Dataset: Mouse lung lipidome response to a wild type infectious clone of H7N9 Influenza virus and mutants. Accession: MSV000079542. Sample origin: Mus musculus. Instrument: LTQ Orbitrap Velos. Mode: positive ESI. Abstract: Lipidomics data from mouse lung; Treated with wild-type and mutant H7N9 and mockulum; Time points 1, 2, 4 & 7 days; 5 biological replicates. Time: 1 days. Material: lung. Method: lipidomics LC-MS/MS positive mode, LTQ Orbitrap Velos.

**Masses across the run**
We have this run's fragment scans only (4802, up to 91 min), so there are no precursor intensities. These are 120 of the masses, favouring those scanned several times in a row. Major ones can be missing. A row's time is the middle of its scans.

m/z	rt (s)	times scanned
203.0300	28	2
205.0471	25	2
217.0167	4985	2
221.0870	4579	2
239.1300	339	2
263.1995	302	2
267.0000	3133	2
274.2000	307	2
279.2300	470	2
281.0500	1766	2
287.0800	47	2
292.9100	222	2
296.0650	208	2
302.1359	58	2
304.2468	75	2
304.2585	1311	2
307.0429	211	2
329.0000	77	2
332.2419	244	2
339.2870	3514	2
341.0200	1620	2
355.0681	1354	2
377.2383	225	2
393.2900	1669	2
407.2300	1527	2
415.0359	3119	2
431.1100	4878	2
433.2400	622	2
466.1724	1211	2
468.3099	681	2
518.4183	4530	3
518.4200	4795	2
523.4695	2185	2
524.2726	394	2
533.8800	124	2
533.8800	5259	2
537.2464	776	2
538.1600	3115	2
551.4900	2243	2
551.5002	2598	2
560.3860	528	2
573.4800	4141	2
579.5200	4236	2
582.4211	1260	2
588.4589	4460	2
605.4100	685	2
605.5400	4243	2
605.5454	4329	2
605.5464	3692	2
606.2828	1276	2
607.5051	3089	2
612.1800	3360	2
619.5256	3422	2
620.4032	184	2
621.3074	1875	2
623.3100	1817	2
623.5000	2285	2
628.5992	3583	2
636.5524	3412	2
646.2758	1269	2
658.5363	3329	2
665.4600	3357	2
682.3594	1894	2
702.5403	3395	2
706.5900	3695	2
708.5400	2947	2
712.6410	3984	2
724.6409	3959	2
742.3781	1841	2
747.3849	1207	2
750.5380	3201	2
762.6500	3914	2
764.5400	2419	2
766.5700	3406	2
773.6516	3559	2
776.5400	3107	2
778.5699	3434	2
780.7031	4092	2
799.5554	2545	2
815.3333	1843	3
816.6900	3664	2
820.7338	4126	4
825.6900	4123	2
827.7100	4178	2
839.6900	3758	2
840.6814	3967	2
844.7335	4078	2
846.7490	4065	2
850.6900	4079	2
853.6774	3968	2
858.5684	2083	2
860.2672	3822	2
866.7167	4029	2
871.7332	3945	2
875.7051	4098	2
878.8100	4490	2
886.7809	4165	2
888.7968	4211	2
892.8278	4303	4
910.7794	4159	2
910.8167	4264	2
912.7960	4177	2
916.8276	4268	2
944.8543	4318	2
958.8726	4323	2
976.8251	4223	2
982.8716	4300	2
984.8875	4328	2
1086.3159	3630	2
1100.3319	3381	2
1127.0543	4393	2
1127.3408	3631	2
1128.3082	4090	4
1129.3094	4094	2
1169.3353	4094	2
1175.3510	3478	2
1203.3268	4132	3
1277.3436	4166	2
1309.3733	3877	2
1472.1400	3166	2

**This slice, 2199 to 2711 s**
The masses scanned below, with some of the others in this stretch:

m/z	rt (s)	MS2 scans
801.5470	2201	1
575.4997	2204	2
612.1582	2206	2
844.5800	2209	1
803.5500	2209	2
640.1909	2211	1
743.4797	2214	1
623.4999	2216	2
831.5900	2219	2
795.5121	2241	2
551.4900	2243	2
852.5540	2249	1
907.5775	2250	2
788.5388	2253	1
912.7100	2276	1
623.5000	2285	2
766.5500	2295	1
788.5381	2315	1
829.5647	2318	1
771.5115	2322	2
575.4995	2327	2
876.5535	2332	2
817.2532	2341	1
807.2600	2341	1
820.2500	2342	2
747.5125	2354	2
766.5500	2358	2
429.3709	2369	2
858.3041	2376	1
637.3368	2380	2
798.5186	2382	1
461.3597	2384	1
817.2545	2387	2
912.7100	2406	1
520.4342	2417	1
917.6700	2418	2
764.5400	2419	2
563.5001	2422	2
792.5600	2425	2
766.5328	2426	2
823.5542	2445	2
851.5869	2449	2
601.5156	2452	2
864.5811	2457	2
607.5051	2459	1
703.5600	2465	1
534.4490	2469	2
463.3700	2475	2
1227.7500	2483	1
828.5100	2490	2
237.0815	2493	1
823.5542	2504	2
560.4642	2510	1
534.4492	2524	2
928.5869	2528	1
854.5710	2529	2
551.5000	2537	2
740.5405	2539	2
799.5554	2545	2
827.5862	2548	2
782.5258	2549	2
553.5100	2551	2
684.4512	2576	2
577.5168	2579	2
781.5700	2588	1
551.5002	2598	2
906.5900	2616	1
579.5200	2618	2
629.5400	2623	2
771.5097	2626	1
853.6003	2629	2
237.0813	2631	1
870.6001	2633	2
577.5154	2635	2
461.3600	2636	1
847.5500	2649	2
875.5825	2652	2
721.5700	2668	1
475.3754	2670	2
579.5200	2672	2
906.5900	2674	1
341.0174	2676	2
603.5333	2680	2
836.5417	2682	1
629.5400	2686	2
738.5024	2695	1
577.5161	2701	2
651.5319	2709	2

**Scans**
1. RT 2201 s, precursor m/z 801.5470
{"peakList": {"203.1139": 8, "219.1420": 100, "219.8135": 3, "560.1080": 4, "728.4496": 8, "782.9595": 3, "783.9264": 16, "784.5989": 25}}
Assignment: Tentative composition C48H73N4O6+. Another ion of the same compound would help confirm this. Some main peaks are unassigned, so the spectrum may be mixed.

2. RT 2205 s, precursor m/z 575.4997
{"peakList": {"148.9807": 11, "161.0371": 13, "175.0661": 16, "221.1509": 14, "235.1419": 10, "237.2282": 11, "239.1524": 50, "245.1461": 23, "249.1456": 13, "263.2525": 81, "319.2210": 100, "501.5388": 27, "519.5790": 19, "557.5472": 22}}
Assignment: The ion is C37H67O4+. A better scan would help confirm this. Some main peaks are unassigned, so the spectrum may be mixed.

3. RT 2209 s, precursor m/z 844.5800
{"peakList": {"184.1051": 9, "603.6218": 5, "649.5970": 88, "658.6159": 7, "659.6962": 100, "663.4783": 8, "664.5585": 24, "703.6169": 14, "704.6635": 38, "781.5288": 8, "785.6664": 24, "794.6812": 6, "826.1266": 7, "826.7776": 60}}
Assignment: Tentative composition C49H83NO8P+. Some main peaks are unassigned, so the spectrum may be mixed.

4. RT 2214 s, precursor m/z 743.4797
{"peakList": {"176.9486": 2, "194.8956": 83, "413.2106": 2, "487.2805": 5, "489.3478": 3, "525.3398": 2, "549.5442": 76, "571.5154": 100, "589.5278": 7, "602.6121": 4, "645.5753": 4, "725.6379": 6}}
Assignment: Tentative composition C38H73NaO10P+. Another ion of the same compound would help confirm this.

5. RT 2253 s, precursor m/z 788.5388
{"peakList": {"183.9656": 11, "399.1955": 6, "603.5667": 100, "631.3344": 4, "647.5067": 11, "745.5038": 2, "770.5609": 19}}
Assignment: Tentative composition C42H79NO10P+. Class: Glycerophospholipids.
Peak assignments: 399.1955: C27H27O3+; 603.5667: C40H75O3+

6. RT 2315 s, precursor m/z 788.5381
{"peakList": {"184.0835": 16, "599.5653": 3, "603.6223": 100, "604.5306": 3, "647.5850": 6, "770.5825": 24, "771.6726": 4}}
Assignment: Tentative composition C42H79NO10P+. Some main peaks are unassigned, so the spectrum may be mixed.

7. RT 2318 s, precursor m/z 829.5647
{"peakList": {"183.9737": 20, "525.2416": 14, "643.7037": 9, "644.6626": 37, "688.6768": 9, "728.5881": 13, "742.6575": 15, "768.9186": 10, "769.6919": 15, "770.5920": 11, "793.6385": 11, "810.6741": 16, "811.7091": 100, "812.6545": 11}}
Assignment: Tentative composition C44H82N2O10P+. Another ion of the same compound would help confirm this. Some main peaks are unassigned, so the spectrum may be mixed.

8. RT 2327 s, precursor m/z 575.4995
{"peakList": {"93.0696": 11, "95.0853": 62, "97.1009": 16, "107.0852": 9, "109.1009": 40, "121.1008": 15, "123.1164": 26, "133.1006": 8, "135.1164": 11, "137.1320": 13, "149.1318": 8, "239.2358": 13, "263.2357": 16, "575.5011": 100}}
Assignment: Tentative composition C37H67O4+.
Peak assignments: 93.0696: C7H9+; 95.0853: C7H11+; 97.1009: C7H13+; 107.0852: C8H11+; 109.1009: C8H13+; 121.1008: C9H13+; 123.1164: C9H15+; 133.1006: C10H13+; 135.1164: C10H15+; 137.1320: C10H17+; 149.1318: C11H17+; 239.2358: C16H31O+; 263.2357: C18H31O+; 575.5011: C37H67O4+ (precursor)

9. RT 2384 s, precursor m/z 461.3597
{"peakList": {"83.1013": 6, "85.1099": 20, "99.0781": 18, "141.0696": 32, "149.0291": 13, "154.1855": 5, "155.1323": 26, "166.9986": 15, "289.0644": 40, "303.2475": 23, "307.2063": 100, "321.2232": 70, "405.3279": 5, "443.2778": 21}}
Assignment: The ion is C29H49O4+. A better scan would help confirm this. Some main peaks are unassigned, so the spectrum may be mixed.

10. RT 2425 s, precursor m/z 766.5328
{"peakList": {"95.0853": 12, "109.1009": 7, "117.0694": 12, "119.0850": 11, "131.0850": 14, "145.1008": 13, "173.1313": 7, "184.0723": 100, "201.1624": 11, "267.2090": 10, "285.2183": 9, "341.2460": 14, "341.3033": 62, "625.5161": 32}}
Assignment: The ion is C43H77NO8P+. Class: Glycerophospholipids.
Peak assignments: 95.0853: C7H11+; 109.1009: C8H13+; 117.0694: C9H9+; 119.0850: C9H11+; 131.0850: C10H11+; 145.1008: C11H13+; 173.1313: C13H17+; 184.0723: C5H15NO4P+; 201.1624: C15H21+; 267.2090: C20H27+; 341.2460: C23H33O2+; 341.3033: C21H41O3+; 625.5161: C41H69O4+

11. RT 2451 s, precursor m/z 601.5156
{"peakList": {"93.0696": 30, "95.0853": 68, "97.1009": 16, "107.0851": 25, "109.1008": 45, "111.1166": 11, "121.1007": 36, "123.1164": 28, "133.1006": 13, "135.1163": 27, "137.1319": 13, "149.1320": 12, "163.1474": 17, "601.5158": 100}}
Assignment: Likely formula C39H70O5 ([M+H-H2O]+, ion C39H69O4+). Class: Glycerolipids.
Peak assignments: 93.0696: C7H9+; 95.0853: C7H11+; 97.1009: C7H13+; 107.0851: C8H11+; 109.1008: C8H13+; 111.1166: C8H15+; 121.1007: C9H13+; 123.1164: C9H15+; 133.1006: C10H13+; 135.1163: C10H15+; 137.1319: C10H17+; 149.1320: C11H17+; 163.1474: C12H19+; 601.5158: C39H69O4+ (precursor)

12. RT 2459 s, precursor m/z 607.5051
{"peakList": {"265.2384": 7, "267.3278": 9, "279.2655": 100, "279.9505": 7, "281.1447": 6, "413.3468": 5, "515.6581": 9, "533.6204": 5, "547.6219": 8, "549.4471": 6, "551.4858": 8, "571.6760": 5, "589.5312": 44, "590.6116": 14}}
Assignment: Tentative composition C41H67O3+. Another ion of the same compound would help confirm this.

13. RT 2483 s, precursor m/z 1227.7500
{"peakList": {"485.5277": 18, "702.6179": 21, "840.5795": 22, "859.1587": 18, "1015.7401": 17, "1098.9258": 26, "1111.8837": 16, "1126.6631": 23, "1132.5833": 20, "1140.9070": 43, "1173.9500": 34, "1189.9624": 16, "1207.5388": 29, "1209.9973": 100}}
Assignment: Tentative composition C60H111N2O23+. Another ion of the same compound would help confirm this. Some main peaks are unassigned, so the spectrum may be mixed.

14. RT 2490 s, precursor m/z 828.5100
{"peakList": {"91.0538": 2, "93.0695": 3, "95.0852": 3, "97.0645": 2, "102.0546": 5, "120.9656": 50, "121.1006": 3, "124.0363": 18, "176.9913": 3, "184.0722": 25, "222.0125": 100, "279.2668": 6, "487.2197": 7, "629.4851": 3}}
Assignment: Tentative composition C45H76NNaO9P+.
Peak assignments: 102.0546: C4H8NO2+; 124.0363: C4H7NNaO2+; 222.0125: C4H10NNaO6P+; 279.2668: C19H35O+; 487.2197: C25H37NaO6P+

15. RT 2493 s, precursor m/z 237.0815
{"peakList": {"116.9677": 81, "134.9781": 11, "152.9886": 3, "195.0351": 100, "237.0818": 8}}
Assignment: Likely inorganic or metal-containing ion.

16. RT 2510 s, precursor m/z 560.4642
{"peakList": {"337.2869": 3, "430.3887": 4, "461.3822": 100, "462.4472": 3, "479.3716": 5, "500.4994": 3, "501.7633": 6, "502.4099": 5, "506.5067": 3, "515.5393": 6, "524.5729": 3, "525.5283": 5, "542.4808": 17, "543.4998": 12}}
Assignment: Formula candidates: C35H62NO4+, score 0.34.

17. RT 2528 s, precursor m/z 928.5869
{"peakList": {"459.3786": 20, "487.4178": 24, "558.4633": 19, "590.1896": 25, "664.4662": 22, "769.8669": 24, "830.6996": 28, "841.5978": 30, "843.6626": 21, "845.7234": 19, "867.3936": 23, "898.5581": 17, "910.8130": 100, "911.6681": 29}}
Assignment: Tentative composition C49H87NO13P+. Some main peaks are unassigned, so the spectrum may be mixed.

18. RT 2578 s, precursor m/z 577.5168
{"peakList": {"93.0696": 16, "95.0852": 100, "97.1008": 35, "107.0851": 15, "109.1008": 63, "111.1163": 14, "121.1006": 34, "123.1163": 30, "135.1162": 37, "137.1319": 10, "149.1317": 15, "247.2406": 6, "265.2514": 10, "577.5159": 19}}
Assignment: The ion is C37H69O4+. Class: Glycerolipids.
Peak assignments: 93.0696: C7H9+; 95.0852: C7H11+; 97.1008: C7H13+; 107.0851: C8H11+; 109.1008: C8H13+; 111.1163: C8H15+; 121.1006: C9H13+; 123.1163: C9H15+; 135.1162: C10H15+; 137.1319: C10H17+; 149.1317: C11H17+; 247.2406: C18H31+; 265.2514: C18H33O+; 577.5159: C37H69O4+ (precursor)

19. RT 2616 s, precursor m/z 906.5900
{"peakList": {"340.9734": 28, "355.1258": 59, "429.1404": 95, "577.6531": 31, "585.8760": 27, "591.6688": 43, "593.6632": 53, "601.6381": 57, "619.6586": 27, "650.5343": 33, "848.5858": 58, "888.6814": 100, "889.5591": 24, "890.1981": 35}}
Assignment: Tentative composition C47H87NO13P+. What was isolated is the M+2 isotope of that ion.

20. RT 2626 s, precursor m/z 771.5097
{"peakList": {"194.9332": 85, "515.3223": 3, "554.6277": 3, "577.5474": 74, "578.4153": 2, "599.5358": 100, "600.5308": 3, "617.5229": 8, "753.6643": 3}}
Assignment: Tentative composition C40H77NaO10P+.
Peak assignments: 599.5358: C38H72NaO3+; 617.5229: C36H74O5P+

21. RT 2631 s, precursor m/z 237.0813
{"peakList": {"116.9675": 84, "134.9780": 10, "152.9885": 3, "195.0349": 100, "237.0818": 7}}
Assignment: Likely inorganic or metal-containing ion.

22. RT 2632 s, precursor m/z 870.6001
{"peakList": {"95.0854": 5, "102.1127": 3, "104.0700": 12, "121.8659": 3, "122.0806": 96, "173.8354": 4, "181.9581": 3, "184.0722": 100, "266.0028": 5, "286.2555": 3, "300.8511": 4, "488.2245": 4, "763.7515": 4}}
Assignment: Formula only (level 4): ion C51H85NO8P+; adduct uncertain.
Peak assignments: 95.0854: C7H11+; 104.0700: C4H10NO2+; 122.0806: C4H12NO3+; 184.0722: C5H15NO4P+

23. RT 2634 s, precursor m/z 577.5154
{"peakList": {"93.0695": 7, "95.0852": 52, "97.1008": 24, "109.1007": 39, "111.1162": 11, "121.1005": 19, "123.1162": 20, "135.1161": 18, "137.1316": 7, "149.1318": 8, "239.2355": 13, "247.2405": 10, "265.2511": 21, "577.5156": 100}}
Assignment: The ion is C37H69O4+. Class: Glycerolipids.
Peak assignments: 93.0695: C7H9+; 95.0852: C7H11+; 97.1008: C7H13+; 109.1007: C8H13+; 111.1162: C8H15+; 121.1005: C9H13+; 123.1162: C9H15+; 135.1161: C10H15+; 137.1316: C10H17+; 149.1318: C11H17+; 239.2355: C16H31O+; 247.2405: C18H31+; 265.2511: C18H33O+; 577.5156: C37H69O4+ (precursor)

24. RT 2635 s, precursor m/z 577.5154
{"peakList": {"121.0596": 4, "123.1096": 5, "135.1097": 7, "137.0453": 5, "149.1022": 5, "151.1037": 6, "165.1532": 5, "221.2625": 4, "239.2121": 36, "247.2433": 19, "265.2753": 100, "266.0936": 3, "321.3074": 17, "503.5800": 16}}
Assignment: The ion is C37H69O4+. A better scan would help confirm this. Some main peaks are unassigned, so the spectrum may be mixed.

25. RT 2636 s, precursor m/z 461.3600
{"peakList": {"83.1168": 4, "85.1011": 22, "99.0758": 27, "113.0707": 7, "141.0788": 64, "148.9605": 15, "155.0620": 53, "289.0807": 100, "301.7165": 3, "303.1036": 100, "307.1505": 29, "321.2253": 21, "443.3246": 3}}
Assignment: The ion is C29H49O4+. A better scan would help confirm this. Some main peaks are unassigned, so the spectrum may be mixed.

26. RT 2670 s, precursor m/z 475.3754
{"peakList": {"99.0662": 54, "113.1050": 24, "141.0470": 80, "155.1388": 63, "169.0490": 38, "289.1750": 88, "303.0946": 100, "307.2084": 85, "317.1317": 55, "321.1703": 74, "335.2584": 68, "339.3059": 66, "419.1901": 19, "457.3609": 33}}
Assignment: Tentative composition C30H51O4+. Some main peaks are unassigned, so the spectrum may be mixed.

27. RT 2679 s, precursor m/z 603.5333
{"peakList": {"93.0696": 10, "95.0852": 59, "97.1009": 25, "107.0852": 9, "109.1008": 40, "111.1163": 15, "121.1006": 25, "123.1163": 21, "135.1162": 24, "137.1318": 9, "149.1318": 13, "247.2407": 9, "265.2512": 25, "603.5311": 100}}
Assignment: Likely formula C39H72O5 ([M+H-H2O]+, ion C39H71O4+). Class: Glycerolipids.
Peak assignments: 93.0696: C7H9+; 95.0852: C7H11+; 97.1009: C7H13+; 107.0852: C8H11+; 109.1008: C8H13+; 111.1163: C8H15+; 121.1006: C9H13+; 123.1163: C9H15+; 135.1162: C10H15+; 137.1318: C10H17+; 149.1318: C11H17+; 247.2407: C18H31+; 265.2512: C18H33O+; 603.5311: C39H71O4+ (precursor)

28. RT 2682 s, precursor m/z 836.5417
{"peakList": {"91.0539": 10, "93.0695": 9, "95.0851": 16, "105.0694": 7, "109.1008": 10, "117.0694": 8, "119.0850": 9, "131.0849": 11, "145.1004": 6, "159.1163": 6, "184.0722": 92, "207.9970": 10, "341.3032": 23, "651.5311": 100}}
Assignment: Lipid: PS 40:6 (C46H78NO10P, [M+H]+).
Peak assignments: 91.0539: C7H7+; 93.0695: C7H9+; 95.0851: C7H11+; 105.0694: C8H9+; 109.1008: C8H13+; 117.0694: C9H9+; 119.0850: C9H11+; 131.0849: C10H11+; 145.1004: C11H13+; 159.1163: C12H15+; 341.3032: C21H41O3+

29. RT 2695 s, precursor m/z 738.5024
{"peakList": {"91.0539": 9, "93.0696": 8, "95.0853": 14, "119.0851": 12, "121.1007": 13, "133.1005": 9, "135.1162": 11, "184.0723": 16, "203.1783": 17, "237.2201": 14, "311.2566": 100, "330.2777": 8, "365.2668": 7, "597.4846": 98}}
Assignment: The ion is C41H73NO8P+. Class: Glycerophospholipids.
Peak assignments: 91.0539: C7H7+; 93.0696: C7H9+; 95.0853: C7H11+; 119.0851: C9H11+; 121.1007: C9H13+; 133.1005: C10H13+; 135.1162: C10H15+; 184.0723: C5H15NO4P+; 203.1783: C15H23+; 237.2201: C16H29O+; 311.2566: C19H35O3+; 330.2777: C22H36NO+; 365.2668: C22H37O4+; 597.4846: C39H65O4+

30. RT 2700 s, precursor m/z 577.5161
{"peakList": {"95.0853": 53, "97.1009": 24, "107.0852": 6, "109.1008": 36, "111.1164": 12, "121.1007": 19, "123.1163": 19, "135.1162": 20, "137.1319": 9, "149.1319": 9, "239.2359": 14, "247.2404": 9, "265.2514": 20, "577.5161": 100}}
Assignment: The ion is C37H69O4+. Class: Glycerolipids.
Peak assignments: 95.0853: C7H11+; 97.1009: C7H13+; 107.0852: C8H11+; 109.1008: C8H13+; 111.1164: C8H15+; 121.1007: C9H13+; 123.1163: C9H15+; 135.1162: C10H15+; 137.1319: C10H17+; 149.1319: C11H17+; 239.2359: C16H31O+; 247.2404: C18H31+; 265.2514: C18H33O+; 577.5161: C37H69O4+ (precursor)

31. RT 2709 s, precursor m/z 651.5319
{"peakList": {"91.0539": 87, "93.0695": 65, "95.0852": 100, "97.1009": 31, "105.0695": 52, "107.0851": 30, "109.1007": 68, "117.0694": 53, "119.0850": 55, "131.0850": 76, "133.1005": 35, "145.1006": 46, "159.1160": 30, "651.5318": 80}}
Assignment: Likely formula C43H72O5 ([M+H-H2O]+, ion C43H71O4+). Class: Glycerolipids.
Peak assignments: 91.0539: C7H7+; 93.0695: C7H9+; 95.0852: C7H11+; 97.1009: C7H13+; 105.0695: C8H9+; 107.0851: C8H11+; 109.1007: C8H13+; 117.0694: C9H9+; 119.0850: C9H11+; 131.0850: C10H11+; 133.1005: C10H13+; 145.1006: C11H13+; 159.1160: C12H15+; 651.5318: C43H71O4+ (precursor)

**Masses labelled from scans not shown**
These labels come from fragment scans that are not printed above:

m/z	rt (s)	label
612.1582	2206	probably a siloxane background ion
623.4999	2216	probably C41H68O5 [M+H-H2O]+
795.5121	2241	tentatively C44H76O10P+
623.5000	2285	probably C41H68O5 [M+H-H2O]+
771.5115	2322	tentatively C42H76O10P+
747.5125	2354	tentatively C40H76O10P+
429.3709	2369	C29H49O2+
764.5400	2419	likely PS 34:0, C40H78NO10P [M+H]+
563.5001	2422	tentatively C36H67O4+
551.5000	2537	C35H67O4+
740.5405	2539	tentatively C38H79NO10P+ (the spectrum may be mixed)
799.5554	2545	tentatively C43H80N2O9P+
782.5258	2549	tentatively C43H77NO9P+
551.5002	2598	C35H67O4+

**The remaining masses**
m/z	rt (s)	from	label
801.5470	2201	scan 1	tentatively C48H73N4O6+ (the spectrum may be mixed)
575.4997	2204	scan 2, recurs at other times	probably C37H67O4+ (the spectrum may be mixed) (perhaps background, or a peak's tail)
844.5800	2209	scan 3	tentatively C49H83NO8P+ (the spectrum may be mixed)
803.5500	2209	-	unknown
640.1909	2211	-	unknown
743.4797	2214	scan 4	tentatively C38H73NaO10P+
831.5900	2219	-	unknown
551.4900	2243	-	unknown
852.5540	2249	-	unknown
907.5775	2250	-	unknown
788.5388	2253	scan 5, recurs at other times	tentatively C42H79NO10P+ (perhaps background, or a peak's tail)
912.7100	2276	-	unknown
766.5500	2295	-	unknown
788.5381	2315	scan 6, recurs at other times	tentatively C42H79NO10P+ (the spectrum may be mixed) (perhaps background, or a peak's tail)
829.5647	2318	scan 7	tentatively C44H82N2O10P+ (the spectrum may be mixed)
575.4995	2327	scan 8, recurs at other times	tentatively C37H67O4+ (perhaps background, or a peak's tail)
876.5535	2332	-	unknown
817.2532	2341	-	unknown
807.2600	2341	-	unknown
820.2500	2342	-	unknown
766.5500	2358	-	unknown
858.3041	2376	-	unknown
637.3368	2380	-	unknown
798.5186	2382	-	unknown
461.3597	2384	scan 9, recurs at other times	probably C29H49O4+ (the spectrum may be mixed) (perhaps background, or a peak's tail)
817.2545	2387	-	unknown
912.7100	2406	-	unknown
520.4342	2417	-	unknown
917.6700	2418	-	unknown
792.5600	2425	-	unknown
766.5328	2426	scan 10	C43H77NO8P+
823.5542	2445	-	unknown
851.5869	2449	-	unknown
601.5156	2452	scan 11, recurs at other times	probably C39H70O5 [M+H-H2O]+ (perhaps background, or a peak's tail)
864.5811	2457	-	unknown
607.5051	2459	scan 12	tentatively C41H67O3+
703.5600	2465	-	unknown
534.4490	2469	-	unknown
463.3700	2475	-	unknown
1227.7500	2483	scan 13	tentatively C60H111N2O23+ (the spectrum may be mixed)
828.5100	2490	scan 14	tentatively C45H76NNaO9P+
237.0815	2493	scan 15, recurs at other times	probably an inorganic or metal-containing ion (perhaps background, or a peak's tail)
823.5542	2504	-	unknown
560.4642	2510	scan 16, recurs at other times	unknown (perhaps background, or a peak's tail)
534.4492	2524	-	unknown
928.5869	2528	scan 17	tentatively C49H87NO13P+ (the spectrum may be mixed)
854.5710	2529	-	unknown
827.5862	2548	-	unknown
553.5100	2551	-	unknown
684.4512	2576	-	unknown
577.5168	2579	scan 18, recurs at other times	C37H69O4+ (perhaps background, or a peak's tail)
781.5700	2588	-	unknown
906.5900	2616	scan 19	perhaps an isotope peak of C47H87NO13P+
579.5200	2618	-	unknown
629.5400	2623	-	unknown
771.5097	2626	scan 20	tentatively C40H77NaO10P+
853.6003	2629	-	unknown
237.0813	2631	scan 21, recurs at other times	probably an inorganic or metal-containing ion (perhaps background, or a peak's tail)
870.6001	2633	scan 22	C51H85NO8P+
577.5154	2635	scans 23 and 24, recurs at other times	C37H69O4+ (perhaps background, or a peak's tail)
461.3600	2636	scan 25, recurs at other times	probably C29H49O4+ (the spectrum may be mixed) (perhaps background, or a peak's tail)
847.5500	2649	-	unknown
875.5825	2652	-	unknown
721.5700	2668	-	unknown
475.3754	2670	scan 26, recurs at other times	tentatively C30H51O4+ (the spectrum may be mixed) (perhaps background, or a peak's tail)
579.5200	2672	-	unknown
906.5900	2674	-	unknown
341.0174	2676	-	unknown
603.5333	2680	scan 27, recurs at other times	probably C39H72O5 [M+H-H2O]+ (perhaps background, or a peak's tail)
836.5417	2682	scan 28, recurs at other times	PS 40:6, C46H78NO10P [M+H]+ (perhaps background, or a peak's tail)
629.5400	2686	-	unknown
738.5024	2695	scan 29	C41H73NO8P+
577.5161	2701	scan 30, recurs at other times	C37H69O4+ (perhaps background, or a peak's tail)
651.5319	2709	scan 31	probably C43H72O5 [M+H-H2O]+